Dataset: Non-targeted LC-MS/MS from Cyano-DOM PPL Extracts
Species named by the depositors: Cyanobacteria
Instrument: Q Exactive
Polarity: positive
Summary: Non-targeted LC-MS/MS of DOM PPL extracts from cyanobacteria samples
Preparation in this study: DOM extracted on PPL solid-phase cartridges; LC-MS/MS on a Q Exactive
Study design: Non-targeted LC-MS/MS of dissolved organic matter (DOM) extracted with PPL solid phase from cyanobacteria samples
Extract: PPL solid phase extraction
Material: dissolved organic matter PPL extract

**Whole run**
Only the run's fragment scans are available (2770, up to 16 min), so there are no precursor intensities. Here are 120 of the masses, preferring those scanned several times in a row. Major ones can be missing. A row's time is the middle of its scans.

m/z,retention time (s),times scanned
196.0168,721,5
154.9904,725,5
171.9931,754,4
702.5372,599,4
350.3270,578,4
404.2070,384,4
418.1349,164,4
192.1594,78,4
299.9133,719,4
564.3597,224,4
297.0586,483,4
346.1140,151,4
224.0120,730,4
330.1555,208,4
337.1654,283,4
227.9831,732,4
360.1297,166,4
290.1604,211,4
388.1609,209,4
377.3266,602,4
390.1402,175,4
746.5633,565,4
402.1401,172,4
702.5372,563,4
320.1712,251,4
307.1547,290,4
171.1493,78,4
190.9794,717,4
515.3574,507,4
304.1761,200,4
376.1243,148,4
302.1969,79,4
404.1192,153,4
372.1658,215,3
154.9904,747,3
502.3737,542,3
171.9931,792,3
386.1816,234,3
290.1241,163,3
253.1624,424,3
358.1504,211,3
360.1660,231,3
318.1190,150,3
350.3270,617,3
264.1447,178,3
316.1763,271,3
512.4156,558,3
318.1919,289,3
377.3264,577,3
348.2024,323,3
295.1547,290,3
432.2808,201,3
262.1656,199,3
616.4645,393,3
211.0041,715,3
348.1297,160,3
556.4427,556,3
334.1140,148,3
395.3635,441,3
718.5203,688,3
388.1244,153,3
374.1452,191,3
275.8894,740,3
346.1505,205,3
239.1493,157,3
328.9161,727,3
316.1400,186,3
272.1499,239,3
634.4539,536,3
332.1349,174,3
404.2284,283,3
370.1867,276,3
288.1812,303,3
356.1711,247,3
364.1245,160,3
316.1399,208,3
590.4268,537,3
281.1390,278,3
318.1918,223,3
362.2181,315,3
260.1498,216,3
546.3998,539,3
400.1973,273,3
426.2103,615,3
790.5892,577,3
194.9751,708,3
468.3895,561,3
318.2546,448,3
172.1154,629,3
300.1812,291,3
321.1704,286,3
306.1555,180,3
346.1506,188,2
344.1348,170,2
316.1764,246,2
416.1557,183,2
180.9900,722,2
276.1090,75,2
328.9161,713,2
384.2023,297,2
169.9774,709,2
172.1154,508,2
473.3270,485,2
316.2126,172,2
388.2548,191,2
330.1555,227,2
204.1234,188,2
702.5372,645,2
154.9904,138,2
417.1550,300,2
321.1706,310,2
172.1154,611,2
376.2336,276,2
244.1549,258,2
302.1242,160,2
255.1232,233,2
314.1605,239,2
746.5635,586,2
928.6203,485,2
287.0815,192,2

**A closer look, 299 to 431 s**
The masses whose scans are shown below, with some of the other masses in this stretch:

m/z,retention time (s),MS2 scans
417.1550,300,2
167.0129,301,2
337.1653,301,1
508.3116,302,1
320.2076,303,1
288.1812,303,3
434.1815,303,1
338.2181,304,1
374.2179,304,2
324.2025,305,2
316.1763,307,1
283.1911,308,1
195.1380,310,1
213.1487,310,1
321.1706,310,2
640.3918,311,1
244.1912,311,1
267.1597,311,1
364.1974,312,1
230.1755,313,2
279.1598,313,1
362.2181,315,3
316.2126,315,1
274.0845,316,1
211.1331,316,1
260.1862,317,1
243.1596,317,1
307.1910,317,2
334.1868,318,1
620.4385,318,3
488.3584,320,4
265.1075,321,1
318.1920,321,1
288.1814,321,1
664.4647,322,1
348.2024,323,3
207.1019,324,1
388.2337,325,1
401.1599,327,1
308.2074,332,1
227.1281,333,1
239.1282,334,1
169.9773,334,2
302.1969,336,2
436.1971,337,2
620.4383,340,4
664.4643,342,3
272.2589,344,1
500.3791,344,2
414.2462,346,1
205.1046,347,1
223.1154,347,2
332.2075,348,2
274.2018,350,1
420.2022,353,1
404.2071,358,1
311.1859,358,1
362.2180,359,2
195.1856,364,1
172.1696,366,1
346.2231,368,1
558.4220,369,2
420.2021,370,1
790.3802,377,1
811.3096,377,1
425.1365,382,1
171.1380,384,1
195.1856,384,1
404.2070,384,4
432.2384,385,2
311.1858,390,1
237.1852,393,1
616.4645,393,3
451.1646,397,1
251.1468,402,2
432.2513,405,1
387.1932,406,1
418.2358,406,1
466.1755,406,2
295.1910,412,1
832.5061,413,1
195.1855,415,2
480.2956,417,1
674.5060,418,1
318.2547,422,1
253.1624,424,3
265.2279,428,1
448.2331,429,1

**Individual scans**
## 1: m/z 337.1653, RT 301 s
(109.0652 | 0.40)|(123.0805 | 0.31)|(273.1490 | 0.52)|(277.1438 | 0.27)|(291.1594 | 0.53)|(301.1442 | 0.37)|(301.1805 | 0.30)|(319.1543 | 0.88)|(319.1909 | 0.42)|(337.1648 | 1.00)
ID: The ion is C18H25O6+. (p = 0.98).
Annotated peaks: m/z 109.0652 C7H9O+ | m/z 123.0805 C8H11O+ | m/z 273.1490 C17H21O3+ (CH2O2 + H2O lost) | m/z 277.1438 C16H21O4+ (C2H4O2 lost) | m/z 291.1594 C17H23O4+ (CH2O2 lost) | m/z 301.1442 C18H21O4+ (2 H2O lost) | m/z 319.1543 C18H23O5+ (H2O lost) | m/z 337.1648 C18H25O6+ precursor

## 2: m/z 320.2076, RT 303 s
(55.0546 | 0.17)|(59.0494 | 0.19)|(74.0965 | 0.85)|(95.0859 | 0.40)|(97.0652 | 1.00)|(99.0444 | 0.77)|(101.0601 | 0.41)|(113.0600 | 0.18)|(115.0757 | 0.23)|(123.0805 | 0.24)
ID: The ion is C15H30NO6+. (p = 0.97).
Annotated peaks: m/z 55.0546 C4H7+ | m/z 59.0494 C3H7O+ | m/z 95.0859 C7H11+ | m/z 97.0652 C6H9O+ | m/z 99.0444 C5H7O2+ | m/z 101.0601 C5H9O2+ | m/z 113.0600 C6H9O2+ | m/z 115.0757 C6H11O2+ | m/z 123.0805 C8H11O+

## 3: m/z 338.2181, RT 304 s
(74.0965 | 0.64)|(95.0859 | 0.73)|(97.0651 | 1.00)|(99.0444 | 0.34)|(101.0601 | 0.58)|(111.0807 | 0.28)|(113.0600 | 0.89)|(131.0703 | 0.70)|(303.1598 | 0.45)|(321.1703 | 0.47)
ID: The ion is C15H32NO7+. (p = 0.95).
Annotated peaks: m/z 95.0859 C7H11+ | m/z 97.0651 C6H9O+ | m/z 99.0444 C5H7O2+ | m/z 101.0601 C5H9O2+ | m/z 111.0807 C7H11O+ | m/z 113.0600 C6H9O2+ | m/z 131.0703 C6H11O3+

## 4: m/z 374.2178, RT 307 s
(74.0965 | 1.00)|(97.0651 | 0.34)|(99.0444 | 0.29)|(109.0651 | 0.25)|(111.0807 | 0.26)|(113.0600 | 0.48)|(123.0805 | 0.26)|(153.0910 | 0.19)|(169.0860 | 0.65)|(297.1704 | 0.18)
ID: The ion is C18H32NO7+. (p = 0.93).
Annotated peaks: m/z 97.0651 C6H9O+ | m/z 99.0444 C5H7O2+ | m/z 109.0651 C7H9O+ | m/z 111.0807 C7H11O+ | m/z 113.0600 C6H9O2+ | m/z 123.0805 C8H11O+ | m/z 153.0910 C9H13O2+ | m/z 169.0860 C9H13O3+ | m/z 297.1704 C16H25O5+ (C2H7NO2 lost)

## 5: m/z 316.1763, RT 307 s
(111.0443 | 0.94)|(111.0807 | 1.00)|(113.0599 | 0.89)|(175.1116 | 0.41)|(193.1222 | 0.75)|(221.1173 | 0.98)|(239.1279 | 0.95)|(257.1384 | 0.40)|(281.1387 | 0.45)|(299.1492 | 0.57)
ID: The ion is C15H26NO6+. (p = 1.00).
Annotated peaks: m/z 111.0443 C6H7O2+ | m/z 111.0807 C7H11O+ | m/z 113.0599 C6H9O2+ | m/z 175.1116 C12H15O+ | m/z 193.1222 C12H17O2+ (C3H9NO4 lost) | m/z 221.1173 C13H17O3+ | m/z 239.1279 C13H19O4+ (C2H7NO2 lost) | m/z 257.1384 C13H21O5+ (C2H5NO lost) | m/z 281.1387 C15H21O5+ (H2O + NH3 lost) | m/z 299.1492 C15H23O6+ (NH3 lost)

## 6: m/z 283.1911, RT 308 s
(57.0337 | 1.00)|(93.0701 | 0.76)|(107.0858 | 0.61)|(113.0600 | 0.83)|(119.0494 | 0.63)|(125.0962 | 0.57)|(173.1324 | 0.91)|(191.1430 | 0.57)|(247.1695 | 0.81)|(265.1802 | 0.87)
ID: Likely formula C16H26O4 ([M+H]+, ion C16H27O4+). (p = 0.85).
Annotated peaks: m/z 57.0337 C3H5O+ | m/z 93.0701 C7H9+ (C9H18O4 lost) | m/z 107.0858 C8H11+ (C8H16O4 lost) | m/z 113.0600 C6H9O2+ (C10H18O2 lost) | m/z 119.0494 C8H7O+ | m/z 125.0962 C8H13O+ (C8H14O3 lost) | m/z 173.1324 C13H17+ | m/z 191.1430 C13H19O+ (C3H8O3 lost) | m/z 247.1695 C16H23O2+ (2 H2O lost) | m/z 265.1802 C16H25O3+ (H2O lost)

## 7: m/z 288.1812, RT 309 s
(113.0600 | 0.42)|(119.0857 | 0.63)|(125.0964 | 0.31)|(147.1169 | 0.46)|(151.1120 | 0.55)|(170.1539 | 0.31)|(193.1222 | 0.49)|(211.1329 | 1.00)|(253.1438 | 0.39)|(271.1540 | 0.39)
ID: The ion is C14H26NO5+. (p = 1.00).
Annotated peaks: m/z 113.0600 C6H9O2+ (C8H17NO3 lost) | m/z 119.0857 C9H11+ | m/z 125.0964 C8H13O+ (C6H13NO4 lost) | m/z 147.1169 C11H15+ | m/z 151.1120 C10H15O+ (C4H11NO4 lost) | m/z 170.1539 C10H20NO+ (C4H6O4 lost) | m/z 193.1222 C12H17O2+ | m/z 211.1329 C12H19O3+ (C2H7NO2 lost) | m/z 253.1438 C14H21O4+ (H2O + NH3 lost) | m/z 271.1540 C14H23O5+ (NH3 lost)

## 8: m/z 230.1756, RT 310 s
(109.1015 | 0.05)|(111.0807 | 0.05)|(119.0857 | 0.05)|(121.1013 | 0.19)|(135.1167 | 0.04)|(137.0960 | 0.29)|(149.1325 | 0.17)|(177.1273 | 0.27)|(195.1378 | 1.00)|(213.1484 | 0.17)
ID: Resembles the [M+NH4]+ spectrum of 2-((1S)-1-Hydroxypentyl)-4-methoxy-2,3-dihydropyran-6-one (CCCCC(O)C1CC(OC)=CC(=O)O1, m/z 232.1543); the precursor differs by +CH2 -O. (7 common, 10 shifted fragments) Likely C12H20O3, observed as [M+NH4]+. The link is tentative.
Annotated peaks: m/z 109.1015 C8H13+ (C4H11NO3 lost) | m/z 111.0807 C7H11O+ (C5H13NO2 lost) | m/z 119.0857 C9H11+ | m/z 121.1013 C9H13+ | m/z 135.1167 C10H15+ | m/z 137.0960 C9H13O+ | m/z 149.1325 C11H17+ | m/z 177.1273 C12H17O+ (2 H2O + NH3 lost) | m/z 195.1378 C12H19O2+ (H2O + NH3 lost) | m/z 213.1484 C12H21O3+ (NH3 lost)

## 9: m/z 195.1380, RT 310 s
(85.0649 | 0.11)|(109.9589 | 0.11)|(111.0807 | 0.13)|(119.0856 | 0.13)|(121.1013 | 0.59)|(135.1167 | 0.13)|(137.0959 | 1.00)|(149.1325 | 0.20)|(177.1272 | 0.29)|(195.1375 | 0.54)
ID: Elutes with scan 8, and together they fit one molecule, C12H20O3, as [M+NH4]+ there and [M+H-H2O]+ here. So this ion is probably C12H19O2+.
Annotated peaks: m/z 85.0649 C5H9O+ (C7H10O lost) | m/z 111.0807 C7H11O+ (C5H8O lost) | m/z 119.0856 C9H11+ (C3H8O2 lost) | m/z 121.1013 C9H13+ (C3H6O2 lost) | m/z 135.1167 C10H15+ (C2H4O2 lost) | m/z 137.0959 C9H13O+ (C3H6O lost) | m/z 149.1325 C11H17+ (CH2O2 lost) | m/z 177.1272 C12H17O+ (H2O lost) | m/z 195.1375 C12H19O2+ precursor

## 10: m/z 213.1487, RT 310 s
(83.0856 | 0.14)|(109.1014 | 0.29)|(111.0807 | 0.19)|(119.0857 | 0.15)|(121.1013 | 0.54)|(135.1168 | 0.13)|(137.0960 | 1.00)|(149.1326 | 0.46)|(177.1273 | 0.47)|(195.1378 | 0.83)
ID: Elutes with scan 8, and the two masses fit one molecule, C12H20O3, as [M+NH4]+ there and [M+H]+ here. So this ion is probably C12H21O3+.
Annotated peaks: m/z 83.0856 C6H11+ (C6H10O3 lost) | m/z 109.1014 C8H13+ (C4H8O3 lost) | m/z 111.0807 C7H11O+ (C5H10O2 lost) | m/z 119.0857 C9H11+ | m/z 121.1013 C9H13+ (C3H8O3 lost) | m/z 135.1168 C10H15+ (C2H6O3 lost) | m/z 137.0960 C9H13O+ (C3H8O2 lost) | m/z 149.1326 C11H17+ (CH2O2 + H2O lost) | m/z 177.1273 C12H17O+ (2 H2O lost) | m/z 195.1378 C12H19O2+ (H2O lost)

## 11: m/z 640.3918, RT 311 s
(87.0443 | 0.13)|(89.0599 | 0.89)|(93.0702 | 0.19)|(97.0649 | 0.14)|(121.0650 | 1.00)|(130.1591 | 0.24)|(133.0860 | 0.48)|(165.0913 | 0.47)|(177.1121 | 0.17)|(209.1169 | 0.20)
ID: The ion is C30H58NO13+. (p = 0.99).
Annotated peaks: m/z 87.0443 C4H7O2+ | m/z 89.0599 C4H9O2+ | m/z 93.0702 C7H9+ | m/z 97.0649 C6H9O+ | m/z 121.0650 C8H9O+ | m/z 165.0913 C10H13O2+ | m/z 177.1121 C8H17O4+ | m/z 209.1169 C12H17O3+

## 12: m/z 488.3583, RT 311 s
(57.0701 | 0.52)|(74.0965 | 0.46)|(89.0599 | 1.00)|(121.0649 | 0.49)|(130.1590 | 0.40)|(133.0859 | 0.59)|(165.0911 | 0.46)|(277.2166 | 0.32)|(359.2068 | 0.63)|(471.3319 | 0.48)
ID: The ion is C26H50NO7+. (p = 1.00). Likely class: Benzene and substituted derivatives.
Annotated peaks: m/z 57.0701 C4H9+ | m/z 121.0649 C8H9O+ | m/z 165.0911 C10H13O2+ | m/z 359.2068 C18H31O7+ (C8H19N lost) | m/z 471.3319 C26H47O7+ (NH3 lost)

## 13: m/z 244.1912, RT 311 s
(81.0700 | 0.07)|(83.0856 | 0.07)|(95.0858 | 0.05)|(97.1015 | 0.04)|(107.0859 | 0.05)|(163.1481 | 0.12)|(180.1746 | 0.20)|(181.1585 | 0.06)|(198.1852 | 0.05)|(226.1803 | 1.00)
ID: Likely formula C13H25NO3 ([M+H]+, ion C13H26NO3+). (p = 0.99).
Chance of each structure for C13H25NO3 [M+H]+: 0.21 13-amino-13-oxotridecanoic acid, NC(=O)CCCCCCCCCCCC(=O)O (in silico) | 0.79 something else
Annotated peaks: m/z 81.0700 C6H9+ (C7H17NO3 lost) | m/z 83.0856 C6H11+ (C7H15NO3 lost) | m/z 95.0858 C7H11+ (C6H15NO3 lost) | m/z 97.1015 C7H13+ (C6H13NO3 lost) | m/z 107.0859 C8H11+ | m/z 163.1481 C12H19+ | m/z 180.1746 C12H22N+ (CH2O2 + H2O lost) | m/z 181.1585 C12H21O+ (CH5NO2 lost) | m/z 198.1852 C12H24NO+ (CH2O2 lost) | m/z 226.1803 C13H24NO2+ (H2O lost)

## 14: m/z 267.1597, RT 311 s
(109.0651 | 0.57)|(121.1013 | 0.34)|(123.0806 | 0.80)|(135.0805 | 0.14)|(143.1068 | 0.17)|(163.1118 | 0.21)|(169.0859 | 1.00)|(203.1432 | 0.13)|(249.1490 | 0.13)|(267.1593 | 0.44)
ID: The ion is C15H23O4+. (p = 1.00).
Annotated peaks: m/z 109.0651 C7H9O+ (C8H14O3 lost) | m/z 121.1013 C9H13+ (C6H10O4 lost) | m/z 123.0806 C8H11O+ (C7H12O3 lost) | m/z 135.0805 C9H11O+ (C6H12O3 lost) | m/z 143.1068 C8H15O2+ (C7H8O2 lost) | m/z 163.1118 C11H15O+ (C4H8O3 lost) | m/z 169.0859 C9H13O3+ (C6H10O lost) | m/z 203.1432 C14H19O+ (CH2O2 + H2O lost) | m/z 249.1490 C15H21O3+ (H2O lost) | m/z 267.1593 C15H23O4+ precursor

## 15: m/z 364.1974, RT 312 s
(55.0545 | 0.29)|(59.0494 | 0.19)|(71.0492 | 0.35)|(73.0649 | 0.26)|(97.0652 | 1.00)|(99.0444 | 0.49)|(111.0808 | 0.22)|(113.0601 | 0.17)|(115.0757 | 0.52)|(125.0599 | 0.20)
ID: Best ion formula, uncertain: C16H30NO8+. (p = 0.76).
Annotated peaks: m/z 55.0545 C4H7+ | m/z 59.0494 C3H7O+ | m/z 71.0492 C4H7O+ | m/z 73.0649 C4H9O+ | m/z 97.0652 C6H9O+ | m/z 99.0444 C5H7O2+ | m/z 111.0808 C7H11O+ | m/z 113.0601 C6H9O2+ | m/z 115.0757 C6H11O2+ | m/z 125.0599 C7H9O2+

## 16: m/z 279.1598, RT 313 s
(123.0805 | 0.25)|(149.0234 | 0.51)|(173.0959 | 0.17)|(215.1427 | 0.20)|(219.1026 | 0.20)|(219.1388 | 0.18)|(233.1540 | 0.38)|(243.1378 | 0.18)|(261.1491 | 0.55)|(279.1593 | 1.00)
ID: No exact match. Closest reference: artemisinin, CC1CCC2C(C)C(=O)OC3OC4(C)CCC1C32OO4 ([M+H-H2O]+ 265.1434), shifted by +14.0157 (+CH2). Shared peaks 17, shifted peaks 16. That gives C16H23O4+. The link is tentative.
Annotated peaks: m/z 123.0805 C8H11O+ (C8H12O3 lost) | m/z 173.0959 C12H13O+ (C4H10O3 lost) | m/z 215.1427 C15H19O+ (CH2O2 + H2O lost) | m/z 219.1388 C14H19O2+ (C2H4O2 lost) | m/z 233.1540 C15H21O2+ (CH2O2 lost) | m/z 243.1378 C16H19O2+ (2 H2O lost) | m/z 261.1491 C16H21O3+ (H2O lost) | m/z 279.1593 C16H23O4+ precursor

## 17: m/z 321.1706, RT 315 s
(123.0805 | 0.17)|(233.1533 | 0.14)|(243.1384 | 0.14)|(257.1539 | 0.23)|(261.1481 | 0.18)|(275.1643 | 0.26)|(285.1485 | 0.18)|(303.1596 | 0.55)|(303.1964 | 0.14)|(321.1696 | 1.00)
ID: Likely formula C18H24O5 ([M+H]+, ion C18H25O5+). (p = 0.85).
Annotated peaks: m/z 123.0805 C8H11O+ (C10H14O4 lost) | m/z 233.1533 C15H21O2+ (C3H4O3 lost) | m/z 243.1384 C16H19O2+ (C2H6O3 lost) | m/z 257.1539 C17H21O2+ (CH2O2 + H2O lost) | m/z 261.1481 C16H21O3+ (C2H4O2 lost) | m/z 275.1643 C17H23O3+ (CH2O2 lost) | m/z 285.1485 C18H21O3+ (2 H2O lost) | m/z 303.1596 C18H23O4+ (H2O lost) | m/z 321.1696 C18H25O5+ precursor

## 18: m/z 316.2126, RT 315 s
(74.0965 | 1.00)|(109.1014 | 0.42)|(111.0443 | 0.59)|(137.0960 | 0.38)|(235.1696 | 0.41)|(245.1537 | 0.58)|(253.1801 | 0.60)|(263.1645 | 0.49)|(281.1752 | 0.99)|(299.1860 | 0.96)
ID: The ion is C16H30NO5+. (p = 1.00).
Annotated peaks: m/z 109.1014 C8H13+ | m/z 111.0443 C6H7O2+ | m/z 137.0960 C9H13O+ (C7H17NO4 lost) | m/z 235.1696 C15H23O2+ | m/z 245.1537 C16H21O2+ | m/z 253.1801 C15H25O3+ (CH5NO2 lost) | m/z 263.1645 C16H23O3+ (2 H2O + NH3 lost) | m/z 281.1752 C16H25O4+ (H2O + NH3 lost) | m/z 299.1860 C16H27O5+ (NH3 lost)

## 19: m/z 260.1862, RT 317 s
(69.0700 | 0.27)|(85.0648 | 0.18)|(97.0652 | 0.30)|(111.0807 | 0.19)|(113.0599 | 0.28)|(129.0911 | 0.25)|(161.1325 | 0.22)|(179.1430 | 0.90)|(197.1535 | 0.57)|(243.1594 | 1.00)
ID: The ion is C13H26NO4+. (p = 1.00).
Annotated peaks: m/z 69.0700 C5H9+ (C8H17NO4 lost) | m/z 85.0648 C5H9O+ (C8H17NO3 lost) | m/z 97.0652 C6H9O+ (C7H17NO3 lost) | m/z 111.0807 C7H11O+ (C6H15NO3 lost) | m/z 113.0599 C6H9O2+ (C7H17NO2 lost) | m/z 129.0911 C7H13O2+ (C6H13NO2 lost) | m/z 161.1325 C12H17+ | m/z 179.1430 C12H19O+ | m/z 197.1535 C12H21O2+ (CH5NO2 lost) | m/z 243.1594 C13H23O4+ (NH3 lost)

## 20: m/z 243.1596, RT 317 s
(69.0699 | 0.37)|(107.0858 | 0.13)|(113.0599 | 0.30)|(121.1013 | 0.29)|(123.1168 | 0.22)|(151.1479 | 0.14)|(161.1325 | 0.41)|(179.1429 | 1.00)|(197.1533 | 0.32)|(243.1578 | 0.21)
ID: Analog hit: FA 12:2;O2 | [M+H]+ | delta +14.0157 | +CH2. (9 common, 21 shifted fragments) Likely C13H22O4, observed as [M+H]+. The link is tentative.
Annotated peaks: m/z 69.0699 C5H9+ (C8H14O4 lost) | m/z 107.0858 C8H11+ (C5H12O4 lost) | m/z 113.0599 C6H9O2+ (C7H14O2 lost) | m/z 121.1013 C9H13+ (C4H10O4 lost) | m/z 123.1168 C9H15+ (C4H8O4 lost) | m/z 151.1479 C11H19+ (C2H4O4 lost) | m/z 161.1325 C12H17+ | m/z 179.1429 C12H19O+ (CH2O2 + H2O lost) | m/z 197.1533 C12H21O2+ (CH2O2 lost) | m/z 243.1578 C13H23O4+ precursor

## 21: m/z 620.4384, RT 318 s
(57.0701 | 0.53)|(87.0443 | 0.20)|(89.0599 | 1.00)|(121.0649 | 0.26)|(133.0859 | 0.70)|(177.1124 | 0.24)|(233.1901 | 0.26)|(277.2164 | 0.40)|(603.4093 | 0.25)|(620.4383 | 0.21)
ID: The ion is C32H62NO10+. (p = 1.00).
Annotated peaks: m/z 57.0701 C4H9+ | m/z 87.0443 C4H7O2+ | m/z 89.0599 C4H9O2+ | m/z 121.0649 C8H9O+ | m/z 177.1124 C8H17O4+ | m/z 233.1901 C16H25O+ | m/z 277.2164 C18H29O2+ | m/z 603.4093 C32H59O10+ (NH3 lost) | m/z 620.4383 C32H62NO10+ precursor

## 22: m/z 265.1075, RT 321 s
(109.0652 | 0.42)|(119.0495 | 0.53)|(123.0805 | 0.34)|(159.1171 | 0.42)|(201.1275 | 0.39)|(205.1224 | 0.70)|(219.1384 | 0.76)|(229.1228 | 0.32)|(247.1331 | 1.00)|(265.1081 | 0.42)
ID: Best ion formula, uncertain: C14H17O5+. (p = 0.57).
Annotated peaks: m/z 109.0652 C7H9O+ (C7H8O4 lost) | m/z 119.0495 C8H7O+ (C6H10O4 lost) | m/z 123.0805 C8H11O+ (C6H6O4 lost) | m/z 159.1171 C12H15+ (C2H2O5 lost) | m/z 265.1081 C14H17O5+ precursor

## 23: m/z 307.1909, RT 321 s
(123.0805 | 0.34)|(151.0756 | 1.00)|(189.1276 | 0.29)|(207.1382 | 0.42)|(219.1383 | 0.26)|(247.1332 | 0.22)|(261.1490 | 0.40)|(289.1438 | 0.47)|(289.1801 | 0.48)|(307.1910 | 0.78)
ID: The ion is C18H27O4+. (p = 0.99).
Annotated peaks: m/z 123.0805 C8H11O+ (C10H16O3 lost) | m/z 151.0756 C9H11O2+ (C9H16O2 lost) | m/z 189.1276 C13H17O+ (C5H10O3 lost) | m/z 207.1382 C13H19O2+ (C5H8O2 lost) | m/z 219.1383 C14H19O2+ (C4H8O2 lost) | m/z 247.1332 C15H19O3+ (C3H8O lost) | m/z 261.1490 C16H21O3+ (C2H6O lost) | m/z 289.1801 C18H25O3+ (H2O lost) | m/z 307.1910 C18H27O4+ precursor

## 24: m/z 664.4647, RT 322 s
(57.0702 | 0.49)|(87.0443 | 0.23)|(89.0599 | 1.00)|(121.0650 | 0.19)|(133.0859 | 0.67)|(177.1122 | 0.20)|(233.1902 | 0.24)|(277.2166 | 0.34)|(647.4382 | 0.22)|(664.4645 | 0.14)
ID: The ion is C34H66NO11+. (p = 1.00). Likely class: Benzene and substituted derivatives.
Annotated peaks: m/z 57.0702 C4H9+ | m/z 87.0443 C4H7O2+ | m/z 89.0599 C4H9O2+ | m/z 121.0650 C8H9O+ | m/z 177.1122 C8H17O4+ | m/z 233.1902 C16H25O+ | m/z 277.2166 C18H29O2+ | m/z 647.4382 C34H63O11+ (NH3 lost) | m/z 664.4645 C34H66NO11+ precursor

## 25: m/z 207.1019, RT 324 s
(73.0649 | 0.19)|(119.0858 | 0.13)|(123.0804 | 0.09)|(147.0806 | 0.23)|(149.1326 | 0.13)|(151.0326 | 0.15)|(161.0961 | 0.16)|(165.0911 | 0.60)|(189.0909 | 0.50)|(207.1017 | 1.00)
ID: The ion is C12H15O3+. (p = 1.00).
Annotated peaks: m/z 73.0649 C4H9O+ (C8H6O2 lost) | m/z 119.0858 C9H11+ (C3H4O3 lost) | m/z 123.0804 C8H11O+ (C4H4O2 lost) | m/z 147.0806 C10H11O+ (C2H4O2 lost) | m/z 161.0961 C11H13O+ (CH2O2 lost) | m/z 165.0911 C10H13O2+ (C2H2O lost) | m/z 189.0909 C12H13O2+ (H2O lost) | m/z 207.1017 C12H15O3+ precursor

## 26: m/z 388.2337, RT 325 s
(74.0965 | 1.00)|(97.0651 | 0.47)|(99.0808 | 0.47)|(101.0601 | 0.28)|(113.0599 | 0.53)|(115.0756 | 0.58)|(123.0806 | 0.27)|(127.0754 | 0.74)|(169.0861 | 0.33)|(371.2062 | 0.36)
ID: The ion is C19H34NO7+. (p = 0.98).
Annotated peaks: m/z 97.0651 C6H9O+ | m/z 99.0808 C6H11O+ | m/z 101.0601 C5H9O2+ | m/z 113.0599 C6H9O2+ | m/z 115.0756 C6H11O2+ | m/z 123.0806 C8H11O+ | m/z 127.0754 C7H11O2+ | m/z 169.0861 C9H13O3+ | m/z 371.2062 C19H31O7+ (NH3 lost)

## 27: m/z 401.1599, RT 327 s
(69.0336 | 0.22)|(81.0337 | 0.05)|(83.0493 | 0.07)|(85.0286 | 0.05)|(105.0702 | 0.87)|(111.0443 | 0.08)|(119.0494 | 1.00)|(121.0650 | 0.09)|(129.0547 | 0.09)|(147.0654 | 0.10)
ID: Likely formula C22H24O7 ([M+H]+, ion C22H25O7+). (p = 0.82).
Chance of each structure for C22H24O7 [M+H]+: 0.07 Cc1ccc(C(=O)OC2OC3COC(c4ccc(C)cc4)OC3C(O)C2O)cc1 | 0.06 Cc1ccc(C2OC3COC(c4ccc(C=O)cc4)OC3C(C(O)CO)O2)cc1 (in silico) | 0.87 something else
Annotated peaks: m/z 69.0336 C4H5O+ | m/z 81.0337 C5H5O+ | m/z 83.0493 C5H7O+ | m/z 85.0286 C4H5O2+ | m/z 105.0702 C8H9+ | m/z 111.0443 C6H7O2+ | m/z 119.0494 C8H7O+ | m/z 121.0650 C8H9O+ | m/z 129.0547 C6H9O3+ | m/z 147.0654 C6H11O4+

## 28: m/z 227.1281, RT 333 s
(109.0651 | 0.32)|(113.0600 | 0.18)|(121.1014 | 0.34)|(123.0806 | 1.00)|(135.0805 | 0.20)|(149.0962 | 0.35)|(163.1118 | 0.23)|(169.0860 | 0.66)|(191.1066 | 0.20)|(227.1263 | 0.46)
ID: Likely formula C12H18O4 ([M+H]+, ion C12H19O4+). (p = 0.84).
Annotated peaks: m/z 109.0651 C7H9O+ (C5H10O3 lost) | m/z 113.0600 C6H9O2+ (C6H10O2 lost) | m/z 121.1014 C9H13+ (C3H6O4 lost) | m/z 123.0806 C8H11O+ (C4H8O3 lost) | m/z 135.0805 C9H11O+ (C3H8O3 lost) | m/z 149.0962 C10H13O+ (C2H6O3 lost) | m/z 163.1118 C11H15O+ (CH2O2 + H2O lost) | m/z 169.0860 C9H13O3+ (C3H6O lost) | m/z 191.1066 C12H15O2+ (2 H2O lost) | m/z 227.1263 C12H19O4+ precursor

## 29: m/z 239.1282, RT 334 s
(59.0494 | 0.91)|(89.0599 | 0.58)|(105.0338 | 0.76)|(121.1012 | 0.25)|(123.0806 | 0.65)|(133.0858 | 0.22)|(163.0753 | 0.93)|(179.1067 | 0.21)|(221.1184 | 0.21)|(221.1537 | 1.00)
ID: Likely formula C13H18O4 ([M+H]+, ion C13H19O4+). (p = 0.89). Likely class: Benzene and substituted derivatives.
Annotated peaks: m/z 59.0494 C3H7O+ (C10H12O3 lost) | m/z 89.0599 C4H9O2+ (C9H10O2 lost) | m/z 105.0338 C7H5O+ (C6H14O3 lost) | m/z 121.1012 C9H13+ (C4H6O4 lost) | m/z 123.0806 C8H11O+ (C5H8O3 lost) | m/z 163.0753 C10H11O2+ (C3H8O2 lost) | m/z 179.1067 C11H15O2+ (C2H4O2 lost) | m/z 221.1184 C13H17O3+ (H2O lost)

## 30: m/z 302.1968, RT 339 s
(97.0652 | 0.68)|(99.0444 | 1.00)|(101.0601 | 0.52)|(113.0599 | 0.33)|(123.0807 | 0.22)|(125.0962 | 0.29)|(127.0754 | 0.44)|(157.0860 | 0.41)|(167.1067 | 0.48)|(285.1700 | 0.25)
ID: The ion is C15H28NO5+. (p = 0.98).
Annotated peaks: m/z 97.0652 C6H9O+ | m/z 99.0444 C5H7O2+ | m/z 101.0601 C5H9O2+ | m/z 113.0599 C6H9O2+ (C9H19NO3 lost) | m/z 123.0807 C8H11O+ (C7H17NO4 lost) | m/z 125.0962 C8H13O+ (C7H15NO4 lost) | m/z 127.0754 C7H11O2+ (C8H17NO3 lost) | m/z 157.0860 C8H13O3+ (C7H15NO2 lost) | m/z 167.1067 C10H15O2+ (C5H13NO3 lost) | m/z 285.1700 C15H25O5+ (NH3 lost)

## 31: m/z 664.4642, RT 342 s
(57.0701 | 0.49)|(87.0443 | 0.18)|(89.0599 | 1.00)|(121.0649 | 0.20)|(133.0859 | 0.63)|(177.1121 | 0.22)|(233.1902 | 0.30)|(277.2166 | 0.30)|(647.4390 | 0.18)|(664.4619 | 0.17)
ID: The ion is C34H66NO11+. (p = 1.00).
Annotated peaks: m/z 57.0701 C4H9+ | m/z 87.0443 C4H7O2+ | m/z 89.0599 C4H9O2+ | m/z 121.0649 C8H9O+ | m/z 177.1121 C8H17O4+ | m/z 233.1902 C16H25O+ | m/z 277.2166 C18H29O2+ | m/z 647.4390 C34H63O11+ (NH3 lost) | m/z 664.4619 C34H66NO11+ precursor

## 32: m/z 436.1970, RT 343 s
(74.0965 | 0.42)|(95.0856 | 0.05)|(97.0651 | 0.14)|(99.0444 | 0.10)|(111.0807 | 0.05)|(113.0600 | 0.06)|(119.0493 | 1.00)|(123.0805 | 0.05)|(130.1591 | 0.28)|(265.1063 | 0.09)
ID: The ion is C22H30NO8+. (p = 0.99). Likely class: Benzene and substituted derivatives.
Annotated peaks: m/z 95.0856 C7H11+ | m/z 97.0651 C6H9O+ | m/z 99.0444 C5H7O2+ | m/z 111.0807 C7H11O+ | m/z 113.0600 C6H9O2+ | m/z 119.0493 C8H7O+ | m/z 123.0805 C8H11O+ | m/z 265.1063 C14H17O5+ (C8H13NO3 lost)

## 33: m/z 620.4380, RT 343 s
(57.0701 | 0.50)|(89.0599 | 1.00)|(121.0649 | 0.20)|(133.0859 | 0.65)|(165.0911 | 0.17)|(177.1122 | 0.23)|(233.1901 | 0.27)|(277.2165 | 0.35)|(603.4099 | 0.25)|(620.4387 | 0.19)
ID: The ion is C32H62NO10+. (p = 1.00).
Annotated peaks: m/z 57.0701 C4H9+ | m/z 89.0599 C4H9O2+ | m/z 121.0649 C8H9O+ | m/z 165.0911 C10H13O2+ | m/z 177.1122 C8H17O4+ | m/z 233.1901 C16H25O+ | m/z 277.2165 C18H29O2+ | m/z 603.4099 C32H59O10+ (NH3 lost) | m/z 620.4387 C32H62NO10+ precursor

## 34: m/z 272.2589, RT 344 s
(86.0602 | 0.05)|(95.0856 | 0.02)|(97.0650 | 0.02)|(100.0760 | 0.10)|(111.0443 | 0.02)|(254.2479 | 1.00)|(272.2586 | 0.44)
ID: Likely formula C16H33NO2 ([M+H]+, ion C16H34NO2+). (p = 0.80).
Chance of each structure for C16H33NO2 [M+H]+: 0.11 CCCCCCCCCCCCN1CCOC(O)C1 (in silico) | 0.89 something else
Annotated peaks: m/z 86.0602 C4H8NO+ (C12H26O lost) | m/z 100.0760 C5H10NO+ (C11H24O lost) | m/z 254.2479 C16H32NO+ (H2O lost) | m/z 272.2586 C16H34NO2+ precursor

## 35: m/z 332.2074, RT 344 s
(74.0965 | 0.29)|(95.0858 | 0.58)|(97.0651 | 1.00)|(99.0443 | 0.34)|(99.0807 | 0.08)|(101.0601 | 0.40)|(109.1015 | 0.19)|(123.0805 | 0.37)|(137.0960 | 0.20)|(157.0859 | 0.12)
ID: The ion is C16H30NO6+. (p = 0.97).
Annotated peaks: m/z 95.0858 C7H11+ | m/z 97.0651 C6H9O+ | m/z 99.0443 C5H7O2+ | m/z 99.0807 C6H11O+ | m/z 101.0601 C5H9O2+ | m/z 109.1015 C8H13+ | m/z 123.0805 C8H11O+ | m/z 137.0960 C9H13O+ (C7H17NO5 lost) | m/z 157.0859 C8H13O3+ (C8H17NO3 lost)

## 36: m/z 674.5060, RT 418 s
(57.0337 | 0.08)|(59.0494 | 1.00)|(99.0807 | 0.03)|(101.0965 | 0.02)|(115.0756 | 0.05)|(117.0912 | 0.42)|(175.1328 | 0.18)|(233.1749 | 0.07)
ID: [M+NH4]+ of C33H68O12: PPG (11), CC(O)COC(C)COC(C)COC(C)COC(C)COC(C)COC(C)COC(C)COC(C)COC(C)COC(C)CO. (p = 0.94). Likely class: Organooxygen compounds.
Chance of each structure for C33H68O12 [M+NH4]+: 0.94 PPG (11), CC(O)COC(C)COC(C)COC(C)COC(C)COC(C)COC(C)COC(C)COC(C)COC(C)COC(C)CO | 0.06 something else
Annotated peaks: m/z 57.0337 C3H5O+ | m/z 59.0494 C3H7O+ | m/z 115.0756 C6H11O2+ | m/z 117.0912 C6H13O2+ | m/z 175.1328 C9H19O3+ | m/z 233.1749 C12H25O4+

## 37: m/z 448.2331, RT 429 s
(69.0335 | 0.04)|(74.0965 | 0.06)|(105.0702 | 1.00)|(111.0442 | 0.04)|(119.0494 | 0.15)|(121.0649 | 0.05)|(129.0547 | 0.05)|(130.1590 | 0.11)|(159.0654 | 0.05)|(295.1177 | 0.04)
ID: Likely formula C24H30O7 ([M+NH4]+, ion C24H34NO7+). (p = 0.85).
Annotated peaks: m/z 105.0702 C8H9+ | m/z 119.0494 C8H7O+ | m/z 121.0649 C8H9O+ | m/z 129.0547 C6H9O3+ | m/z 159.0654 C7H11O4+

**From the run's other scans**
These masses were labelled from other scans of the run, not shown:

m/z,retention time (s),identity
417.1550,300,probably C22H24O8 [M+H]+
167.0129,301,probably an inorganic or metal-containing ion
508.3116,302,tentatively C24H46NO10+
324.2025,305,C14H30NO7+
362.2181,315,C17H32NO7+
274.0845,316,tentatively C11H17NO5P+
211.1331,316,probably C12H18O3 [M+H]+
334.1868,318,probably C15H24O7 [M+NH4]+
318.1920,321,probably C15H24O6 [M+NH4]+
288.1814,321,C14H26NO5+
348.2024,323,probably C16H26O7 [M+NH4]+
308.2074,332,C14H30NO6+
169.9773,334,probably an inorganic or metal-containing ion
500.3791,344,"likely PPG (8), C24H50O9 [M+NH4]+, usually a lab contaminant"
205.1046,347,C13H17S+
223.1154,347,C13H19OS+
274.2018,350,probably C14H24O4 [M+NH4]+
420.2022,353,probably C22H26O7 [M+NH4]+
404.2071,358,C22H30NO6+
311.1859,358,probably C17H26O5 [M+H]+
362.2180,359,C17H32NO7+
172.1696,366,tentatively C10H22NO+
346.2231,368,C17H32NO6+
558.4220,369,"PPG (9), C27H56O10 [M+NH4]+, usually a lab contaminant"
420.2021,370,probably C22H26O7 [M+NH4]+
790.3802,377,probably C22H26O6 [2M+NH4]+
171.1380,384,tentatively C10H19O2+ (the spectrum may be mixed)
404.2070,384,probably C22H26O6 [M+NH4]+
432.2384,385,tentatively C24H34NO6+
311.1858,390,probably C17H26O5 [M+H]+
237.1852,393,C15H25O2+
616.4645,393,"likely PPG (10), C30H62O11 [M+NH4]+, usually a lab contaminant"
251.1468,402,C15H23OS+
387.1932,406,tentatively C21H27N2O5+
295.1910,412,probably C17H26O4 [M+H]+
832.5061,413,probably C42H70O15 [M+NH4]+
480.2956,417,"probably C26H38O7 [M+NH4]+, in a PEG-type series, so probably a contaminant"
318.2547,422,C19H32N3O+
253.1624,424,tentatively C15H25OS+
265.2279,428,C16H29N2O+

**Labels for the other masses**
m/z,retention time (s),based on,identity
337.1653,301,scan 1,C18H25O6+
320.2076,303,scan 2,C15H30NO6+
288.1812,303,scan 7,C14H26NO5+
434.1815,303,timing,probably [M+NH4]+ of the molecule that gives 417.1550 (C22H24O8)
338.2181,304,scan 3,C15H32NO7+
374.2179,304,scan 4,C18H32NO7+
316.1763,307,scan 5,C15H26NO6+
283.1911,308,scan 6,probably C16H26O4 [M+H]+
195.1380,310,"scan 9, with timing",probably [M+H-H2O]+ of the molecule that gives 230.1755 (C12H20O3)
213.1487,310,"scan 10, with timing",probably [M+H]+ of the molecule that gives 230.1755 (C12H20O3)
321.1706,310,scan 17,probably C18H24O5 [M+H]+
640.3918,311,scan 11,C30H58NO13+
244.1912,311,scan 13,probably C13H25NO3 [M+H]+
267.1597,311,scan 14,C15H23O4+
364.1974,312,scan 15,tentatively C16H30NO8+
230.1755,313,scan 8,probably C12H20O3 [M+NH4]+
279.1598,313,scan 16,C16H23O4+
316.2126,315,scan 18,C16H30NO5+
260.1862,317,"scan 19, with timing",probably [M+NH4]+ of the molecule that gives 243.1596 (C13H22O4)
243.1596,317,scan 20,probably C13H22O4 [M+H]+
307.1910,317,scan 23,C18H27O4+
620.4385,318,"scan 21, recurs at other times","C32H62NO10+ (perhaps background, or a peak's tail)"
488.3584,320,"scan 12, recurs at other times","C26H50NO7+ (perhaps background, or a peak's tail)"
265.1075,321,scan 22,tentatively C14H17O5+
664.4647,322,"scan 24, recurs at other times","C34H66NO11+ (perhaps background, or a peak's tail)"
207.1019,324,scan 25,C12H15O3+
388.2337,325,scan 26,C19H34NO7+
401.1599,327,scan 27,probably C22H24O7 [M+H]+
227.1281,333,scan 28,probably C12H18O4 [M+H]+
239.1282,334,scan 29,probably C13H18O4 [M+H]+
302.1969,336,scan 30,C15H28NO5+
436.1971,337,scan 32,C22H30NO8+
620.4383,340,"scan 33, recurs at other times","C32H62NO10+ (perhaps background, or a peak's tail)"
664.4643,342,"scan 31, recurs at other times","C34H66NO11+ (perhaps background, or a peak's tail)"
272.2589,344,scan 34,probably C16H33NO2 [M+H]+
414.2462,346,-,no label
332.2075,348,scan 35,C16H30NO6+
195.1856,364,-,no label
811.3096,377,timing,probably [2M+K]+ of the molecule that gives 790.3802 (C22H26O6)
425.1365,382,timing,probably [M+K]+ of the molecule that gives 404.2070 (C22H26O6)
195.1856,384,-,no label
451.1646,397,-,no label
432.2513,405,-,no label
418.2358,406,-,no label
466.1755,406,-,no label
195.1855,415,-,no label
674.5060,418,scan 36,"PPG (11), C33H68O12 [M+NH4]+, usually a lab contaminant"
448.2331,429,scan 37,probably C24H30O7 [M+NH4]+

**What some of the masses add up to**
- At 300 s, 2 masses probably come from one molecule, C22H24O8: 417.1550 [M+H]+ and 434.1815 [M+NH4]+.
- At 313 s, 3 masses probably come from one molecule, C12H20O3: 230.1755 [M+NH4]+, 213.1487 [M+H]+ and 195.1380 [M+H-H2O]+.
- At 317 s, 2 masses probably come from one molecule, C13H22O4: 243.1596 [M+H]+ and 260.1862 [M+NH4]+.
- At 377 s, 2 masses probably come from one molecule, C22H26O6: 790.3802 [2M+NH4]+ and 811.3096 [2M+K]+.
- At 384 s, 2 masses probably come from one molecule, C22H26O6: 404.2070 [M+NH4]+ and 425.1365 [M+K]+.